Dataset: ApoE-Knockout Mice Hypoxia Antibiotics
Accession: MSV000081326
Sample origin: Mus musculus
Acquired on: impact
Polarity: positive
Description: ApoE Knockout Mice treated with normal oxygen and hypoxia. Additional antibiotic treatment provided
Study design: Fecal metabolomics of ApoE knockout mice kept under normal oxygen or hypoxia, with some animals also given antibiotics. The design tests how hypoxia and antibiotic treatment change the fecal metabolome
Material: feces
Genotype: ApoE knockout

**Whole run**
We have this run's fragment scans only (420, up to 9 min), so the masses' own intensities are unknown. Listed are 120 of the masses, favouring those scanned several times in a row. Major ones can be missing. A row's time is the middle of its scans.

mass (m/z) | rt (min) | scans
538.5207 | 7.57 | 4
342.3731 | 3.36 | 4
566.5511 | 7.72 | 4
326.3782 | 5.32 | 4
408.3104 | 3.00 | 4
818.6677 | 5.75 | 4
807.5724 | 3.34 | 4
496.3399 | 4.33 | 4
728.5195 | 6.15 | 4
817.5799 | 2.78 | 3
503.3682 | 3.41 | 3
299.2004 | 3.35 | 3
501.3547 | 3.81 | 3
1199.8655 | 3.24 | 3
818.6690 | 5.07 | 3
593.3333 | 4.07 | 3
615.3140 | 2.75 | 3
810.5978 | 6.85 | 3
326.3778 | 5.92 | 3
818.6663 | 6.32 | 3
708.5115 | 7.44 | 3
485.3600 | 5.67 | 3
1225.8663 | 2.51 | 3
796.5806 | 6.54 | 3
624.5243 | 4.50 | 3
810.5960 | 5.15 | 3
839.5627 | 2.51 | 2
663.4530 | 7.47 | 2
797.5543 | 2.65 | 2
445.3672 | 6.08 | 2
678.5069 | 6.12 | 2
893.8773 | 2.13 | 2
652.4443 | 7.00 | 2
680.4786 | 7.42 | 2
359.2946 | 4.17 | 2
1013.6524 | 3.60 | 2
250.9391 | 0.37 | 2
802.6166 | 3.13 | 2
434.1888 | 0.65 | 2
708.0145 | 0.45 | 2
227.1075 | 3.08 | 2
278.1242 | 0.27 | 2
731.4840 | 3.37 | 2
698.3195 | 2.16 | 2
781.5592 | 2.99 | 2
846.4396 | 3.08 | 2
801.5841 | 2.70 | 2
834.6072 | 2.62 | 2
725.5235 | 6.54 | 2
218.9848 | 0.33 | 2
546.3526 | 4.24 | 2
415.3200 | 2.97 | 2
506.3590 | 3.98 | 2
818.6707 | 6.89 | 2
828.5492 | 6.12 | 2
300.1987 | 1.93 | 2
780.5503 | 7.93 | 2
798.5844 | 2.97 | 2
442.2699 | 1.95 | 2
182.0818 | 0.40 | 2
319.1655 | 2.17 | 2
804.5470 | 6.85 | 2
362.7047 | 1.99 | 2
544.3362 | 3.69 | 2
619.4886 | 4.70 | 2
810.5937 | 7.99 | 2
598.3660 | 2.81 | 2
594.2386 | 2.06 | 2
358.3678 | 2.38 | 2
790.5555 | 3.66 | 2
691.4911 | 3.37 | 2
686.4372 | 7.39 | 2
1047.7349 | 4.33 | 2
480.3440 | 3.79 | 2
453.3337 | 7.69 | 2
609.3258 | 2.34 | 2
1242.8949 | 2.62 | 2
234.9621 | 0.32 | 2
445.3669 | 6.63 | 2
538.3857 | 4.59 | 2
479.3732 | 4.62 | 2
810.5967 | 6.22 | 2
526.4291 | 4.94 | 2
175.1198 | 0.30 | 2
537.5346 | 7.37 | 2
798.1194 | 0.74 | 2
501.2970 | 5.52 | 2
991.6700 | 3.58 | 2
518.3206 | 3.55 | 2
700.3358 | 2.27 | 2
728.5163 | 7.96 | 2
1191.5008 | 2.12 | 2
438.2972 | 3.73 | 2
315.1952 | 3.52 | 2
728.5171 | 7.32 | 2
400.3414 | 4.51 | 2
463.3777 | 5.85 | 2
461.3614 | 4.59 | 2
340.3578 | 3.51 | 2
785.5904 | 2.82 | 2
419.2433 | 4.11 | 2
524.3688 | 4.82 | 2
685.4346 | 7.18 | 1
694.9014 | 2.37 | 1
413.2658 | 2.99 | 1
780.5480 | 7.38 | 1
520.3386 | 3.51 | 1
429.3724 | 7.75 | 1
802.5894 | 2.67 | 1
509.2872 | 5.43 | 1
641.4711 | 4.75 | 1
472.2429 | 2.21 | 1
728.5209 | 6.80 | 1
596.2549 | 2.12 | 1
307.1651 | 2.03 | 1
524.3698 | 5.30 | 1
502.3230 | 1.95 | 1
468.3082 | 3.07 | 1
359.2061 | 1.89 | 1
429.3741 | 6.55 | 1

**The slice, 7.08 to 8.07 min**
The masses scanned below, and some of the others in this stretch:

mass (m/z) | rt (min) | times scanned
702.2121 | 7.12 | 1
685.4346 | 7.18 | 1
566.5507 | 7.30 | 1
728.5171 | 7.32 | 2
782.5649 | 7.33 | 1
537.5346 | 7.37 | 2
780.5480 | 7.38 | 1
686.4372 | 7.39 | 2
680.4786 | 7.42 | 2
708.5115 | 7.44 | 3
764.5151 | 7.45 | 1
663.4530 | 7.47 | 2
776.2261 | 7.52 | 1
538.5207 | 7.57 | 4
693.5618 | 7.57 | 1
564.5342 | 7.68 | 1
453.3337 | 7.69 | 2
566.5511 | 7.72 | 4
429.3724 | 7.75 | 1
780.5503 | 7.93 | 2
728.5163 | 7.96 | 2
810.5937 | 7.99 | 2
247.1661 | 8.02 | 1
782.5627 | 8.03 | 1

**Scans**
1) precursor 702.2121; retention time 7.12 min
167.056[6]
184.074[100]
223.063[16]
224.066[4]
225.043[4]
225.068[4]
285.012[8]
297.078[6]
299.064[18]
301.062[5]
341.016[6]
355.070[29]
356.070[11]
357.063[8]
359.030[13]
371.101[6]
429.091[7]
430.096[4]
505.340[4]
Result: Reads as siloxane background ion.

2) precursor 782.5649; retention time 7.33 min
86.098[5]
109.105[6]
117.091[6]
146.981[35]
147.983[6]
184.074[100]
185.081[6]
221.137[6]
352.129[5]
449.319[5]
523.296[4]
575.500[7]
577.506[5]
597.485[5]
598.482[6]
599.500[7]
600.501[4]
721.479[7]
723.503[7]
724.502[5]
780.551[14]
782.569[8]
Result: Ion formula probably C44H81NO8P+. Class: Glycerophospholipids.
Peaks: 782.569 = precursor | 723.503 = C41H72O8P+ loss of C3H9N | 600.501 = C38H66NO4+ | 449.319 = C27H46O3P+ | 185.081 = C9H13O4+ | 184.074 = C5H15NO4P+ | 117.091 = C6H13O2+ | 86.098 = C5H12N+

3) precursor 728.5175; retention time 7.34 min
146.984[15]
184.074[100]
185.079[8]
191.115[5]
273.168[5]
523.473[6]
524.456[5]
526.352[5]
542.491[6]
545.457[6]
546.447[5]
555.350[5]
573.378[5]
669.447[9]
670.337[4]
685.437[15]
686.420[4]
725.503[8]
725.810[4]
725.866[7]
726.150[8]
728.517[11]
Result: A weak lead: PC 32:3, C40H74NO8P, [M+H]+.
Peaks: 728.517 = precursor | 669.447 = C37H66O8P+ loss of C3H9N | 555.350 = C30H52O7P+ | 545.457 = C35H61O4+ | 526.352 = C25H53NO8P+ | 523.473 = C33H63O4+ | 273.168 = C14H25O5+ | 184.074 = C5H15NO4P+ | 146.984 = C4H4O4P+

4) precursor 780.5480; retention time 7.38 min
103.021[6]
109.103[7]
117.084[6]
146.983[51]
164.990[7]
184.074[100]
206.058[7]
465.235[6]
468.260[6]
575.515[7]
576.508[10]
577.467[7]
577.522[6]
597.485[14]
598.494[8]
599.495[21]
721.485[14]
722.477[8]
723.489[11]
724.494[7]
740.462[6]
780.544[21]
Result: Likely the lipid PC 36:5 (C44H78NO8P, [M+H]+).
Peaks: 724.494 = C40H71NO8P+ loss of C4H8 | 723.489 = C40H70NO8P+• | 722.477 = C40H69NO8P+ loss of C4H10 | 721.485 = C41H70O8P+ loss of C3H9N | 598.494 = C35H69NO4P+ | 577.522 = C37H69O4+ | 576.508 = C33H71NO4P+ | 575.515 = C34H72O4P+ | 206.058 = C7H13NO4P+ | 184.074 = C5H15NO4P+

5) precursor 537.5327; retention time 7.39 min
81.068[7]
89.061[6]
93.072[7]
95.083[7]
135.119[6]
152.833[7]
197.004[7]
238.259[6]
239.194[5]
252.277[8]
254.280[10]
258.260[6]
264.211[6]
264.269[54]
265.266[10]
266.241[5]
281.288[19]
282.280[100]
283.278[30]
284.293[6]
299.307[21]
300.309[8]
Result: [M+H]+ of C34H68N2O2; a weak lead is N-[2-(hexadecanoylamino)ethyl]hexadecanamide, CCCCCCCCCCCCCCCC(=O)NCCNC(=O)CCCCCCCCCCCCCCC or something close to it. A better scan would help confirm this.
Peaks: 299.307 = C18H39N2O+ | 282.280 = C18H36NO+ | 265.266 = C17H33N2+ | 264.269 = C18H34N+

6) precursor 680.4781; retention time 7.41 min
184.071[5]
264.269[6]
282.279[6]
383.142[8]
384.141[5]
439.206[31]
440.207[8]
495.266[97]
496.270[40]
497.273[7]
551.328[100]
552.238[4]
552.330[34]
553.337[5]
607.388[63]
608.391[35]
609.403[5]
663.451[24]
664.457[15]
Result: Ion formula probably C42H67NO4P+. Class: Organic phosphoric acids and derivatives.
Peaks: 663.451 = C42H64O4P+ loss of NH3 | 608.391 = C37H55NO4P+ loss of C5H12 | 607.388 = C38H56O4P+ loss of C4H11N | 551.328 = C34H48O4P+ | 495.266 = C30H40O4P+ | 439.206 = C26H32O4P+ | 383.142 = C22H24O4P+ | 282.279 = C18H36NO+ | 264.269 = C18H34N+

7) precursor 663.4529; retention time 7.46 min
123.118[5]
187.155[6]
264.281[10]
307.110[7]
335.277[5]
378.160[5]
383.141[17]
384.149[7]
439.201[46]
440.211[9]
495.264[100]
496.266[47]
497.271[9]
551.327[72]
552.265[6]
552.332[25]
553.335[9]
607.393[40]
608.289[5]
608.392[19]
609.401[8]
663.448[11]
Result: [M+H]+, C42H63O4P, CC(C)(C)c1ccc(OP(=O)(Oc2ccc(C(C)(C)C)cc2C(C)(C)C)Oc2ccc(C(C)(C)C)cc2C(C)(C)C)c(C(C)(C)C)c1, Tris(2,4-di-tert-butylphenyl)phosphate [level 2]. Class: Organic phosphoric acids and derivatives.
Peaks: 663.448 = precursor | 607.393 = C38H56O4P+ loss of C4H8 | 551.327 = C34H48O4P+ | 495.264 = C30H40O4P+ | 439.201 = C26H32O4P+ | 383.141 = C22H24O4P+

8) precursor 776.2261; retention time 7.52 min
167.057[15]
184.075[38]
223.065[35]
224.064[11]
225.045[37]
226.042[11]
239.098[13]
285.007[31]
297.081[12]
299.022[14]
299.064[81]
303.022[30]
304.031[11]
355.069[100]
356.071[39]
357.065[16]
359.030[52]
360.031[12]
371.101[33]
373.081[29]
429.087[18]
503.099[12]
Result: Reads as siloxane background ion.

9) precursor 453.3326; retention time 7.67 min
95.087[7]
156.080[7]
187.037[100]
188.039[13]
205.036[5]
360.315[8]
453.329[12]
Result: Ion formula probably C28H46NaO3+.
Ranked candidates for C28H46O3 [M+Na]+: Cc1cc(O)c(C=O)c2c1OC(C)(CCCC(C)CCCC(C)CCCC(C)C)CC2, p=18% | CC1=C(C)C2=C(CCC(C)(CCCC(C)CCCC(C)CCCC(C)C)O2)C(=O)C1=O, p=10% | Cc1c(O)cc2c(c1C=O)OC(C)(CCCC(C)CCCC(C)CCCC(C)C)CC2, p=7% | CC(=CCC1=C(O)C(C)=C(C)C(=O)C1=O)CCCC(C)CCCC(C)CCCC(C)C, p=6% | CC(=O)c1c(O)ccc2c1OC(C)(CCCC(C)CCCC(C)CCCC(C)C)CC2, p=5% | other, p=54%
Peaks: 187.037 = C9H8NaO3+ | 95.087 = C7H11+

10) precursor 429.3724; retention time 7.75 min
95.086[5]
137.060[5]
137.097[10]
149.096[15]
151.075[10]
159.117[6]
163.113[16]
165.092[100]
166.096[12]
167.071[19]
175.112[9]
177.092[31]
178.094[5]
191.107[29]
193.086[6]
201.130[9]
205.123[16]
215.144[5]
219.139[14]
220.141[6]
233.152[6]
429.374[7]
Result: Ion formula probably C29H49O2+.
Peaks: 429.374 = precursor | 219.139 = C14H19O2+ | 215.144 = C15H19O+ | 205.123 = C13H17O2+ | 191.107 = C12H15O2+ | 177.092 = C11H13O2+ | 175.112 = C12H15O+ | 165.092 = C10H13O2+ | 159.117 = C12H15+ | 151.075 = C9H11O2+ | 149.096 = C10H13O+ | 137.097 = C9H13O+ | 137.060 = C8H9O2+ | 95.086 = C7H11+

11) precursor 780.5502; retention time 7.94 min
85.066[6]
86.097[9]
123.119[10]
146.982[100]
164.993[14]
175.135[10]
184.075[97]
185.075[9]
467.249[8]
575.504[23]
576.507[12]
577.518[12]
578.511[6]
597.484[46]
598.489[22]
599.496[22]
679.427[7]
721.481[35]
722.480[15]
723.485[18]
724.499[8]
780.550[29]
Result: Ion formula probably C44H79NO8P+. Class: Glycerophospholipids.
Peaks: 780.550 = precursor | 723.485 = C40H70NO8P+• | 722.480 = C40H69NO8P+ loss of C4H10 | 721.481 = C41H70O8P+ loss of C3H9N | 577.518 = C37H69O4+ | 575.504 = C37H67O4+ | 175.135 = C12H17N+• | 86.097 = C5H12N+

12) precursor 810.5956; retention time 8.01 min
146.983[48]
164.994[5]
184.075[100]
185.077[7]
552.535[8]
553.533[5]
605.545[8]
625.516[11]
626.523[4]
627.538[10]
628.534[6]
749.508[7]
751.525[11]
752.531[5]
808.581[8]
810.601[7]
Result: Likely the lipid PC 38:4 (C46H84NO8P, [M+H]+). A better scan would help confirm this.
Peaks: 810.601 = precursor | 751.525 = C43H76O8P+ loss of C3H9N | 628.534 = C40H70NO4+ | 627.538 = C41H71O4+ | 553.533 = C39H69O+ | 552.535 = C35H70NO3+ | 184.075 = C5H15NO4P+

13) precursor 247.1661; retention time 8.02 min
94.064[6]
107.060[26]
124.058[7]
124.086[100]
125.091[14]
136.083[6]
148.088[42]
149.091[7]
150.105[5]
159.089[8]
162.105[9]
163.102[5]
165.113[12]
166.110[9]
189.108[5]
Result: Ion formula probably C12H19N6+.
Peaks: 166.110 = C7H12N5+ loss of C5H7N | 165.113 = C8H13N4+ loss of C4H6N2 | 148.088 = C8H10N3+ loss of C4H9N3 | 124.086 = C6H10N3+ | 107.060 = C6H7N2+

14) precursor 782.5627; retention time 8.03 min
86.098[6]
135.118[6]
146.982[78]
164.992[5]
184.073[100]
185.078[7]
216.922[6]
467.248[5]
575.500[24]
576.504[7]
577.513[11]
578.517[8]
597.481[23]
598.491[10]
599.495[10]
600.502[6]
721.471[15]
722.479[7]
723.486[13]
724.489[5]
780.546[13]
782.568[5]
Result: Ion formula probably C44H81NO8P+. Class: Glycerophospholipids.
Peaks: 782.568 = precursor | 600.502 = C38H66NO4+ | 578.517 = C36H68NO4+ | 184.073 = C5H15NO4P+ | 135.118 = C10H15+

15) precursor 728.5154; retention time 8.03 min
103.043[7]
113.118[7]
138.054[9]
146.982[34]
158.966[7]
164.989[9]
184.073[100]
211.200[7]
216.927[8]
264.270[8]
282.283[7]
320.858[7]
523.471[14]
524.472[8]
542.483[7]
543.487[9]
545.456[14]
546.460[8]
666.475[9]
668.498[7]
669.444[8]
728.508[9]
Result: Likely the lipid PC 32:3 (C40H74NO8P, [M+H]+). A better scan would help confirm this.
Peaks: 668.498 = C38H71NO6P+ loss of C2H4O2 | 545.456 = C35H61O4+ | 523.471 = C33H63O4+ | 264.270 = C18H34N+ | 184.073 = C5H15NO4P+ | 138.054 = C7H8NO2+

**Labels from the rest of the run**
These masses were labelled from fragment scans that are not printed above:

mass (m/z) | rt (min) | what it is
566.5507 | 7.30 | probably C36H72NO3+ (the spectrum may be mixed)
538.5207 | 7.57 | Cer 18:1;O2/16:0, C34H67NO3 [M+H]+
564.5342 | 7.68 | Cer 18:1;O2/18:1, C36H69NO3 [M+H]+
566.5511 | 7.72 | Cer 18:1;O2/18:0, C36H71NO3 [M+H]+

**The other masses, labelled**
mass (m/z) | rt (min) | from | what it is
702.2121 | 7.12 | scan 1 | probably a siloxane background ion
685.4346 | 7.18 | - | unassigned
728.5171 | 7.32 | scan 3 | tentatively PC 32:3, C40H74NO8P [M+H]+
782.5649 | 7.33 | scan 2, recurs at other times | tentatively C44H81NO8P+ (perhaps background, or a peak's tail)
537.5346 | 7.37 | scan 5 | tentatively N-[2-(hexadecanoylamino)ethyl]hexadecanamide or an isomer, C34H68N2O2 [M+H]+, usually a lab contaminant
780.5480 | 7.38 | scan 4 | likely PC 36:5, C44H78NO8P [M+H]+
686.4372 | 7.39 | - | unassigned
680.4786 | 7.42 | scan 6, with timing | probably [M+NH4]+ of the molecule that gives 663.4530 (putatively Tris(2,4-di-tert-butylphenyl)phosphate), usually a lab contaminant
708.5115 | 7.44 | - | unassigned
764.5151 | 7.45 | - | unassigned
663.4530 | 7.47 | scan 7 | putatively Tris(2,4-di-tert-butylphenyl)phosphate, C42H63O4P [M+H]+, usually a lab contaminant
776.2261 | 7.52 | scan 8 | probably a siloxane background ion
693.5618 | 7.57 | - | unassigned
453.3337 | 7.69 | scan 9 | tentatively C28H46NaO3+
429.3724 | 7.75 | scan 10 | tentatively C29H49O2+
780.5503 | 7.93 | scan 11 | tentatively C44H79NO8P+
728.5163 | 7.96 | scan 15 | likely PC 32:3, C40H74NO8P [M+H]+
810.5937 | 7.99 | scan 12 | likely PC 38:4, C46H84NO8P [M+H]+
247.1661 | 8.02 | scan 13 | tentatively C12H19N6+
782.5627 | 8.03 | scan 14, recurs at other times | tentatively C44H81NO8P+ (perhaps background, or a peak's tail)

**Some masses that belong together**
- At 7.47 min, 2 masses probably come from one molecule, putatively Tris(2,4-di-tert-butylphenyl)phosphate (C42H63O4P), usually a lab contaminant: 663.4530 [M+H]+ and 680.4786 [M+NH4]+.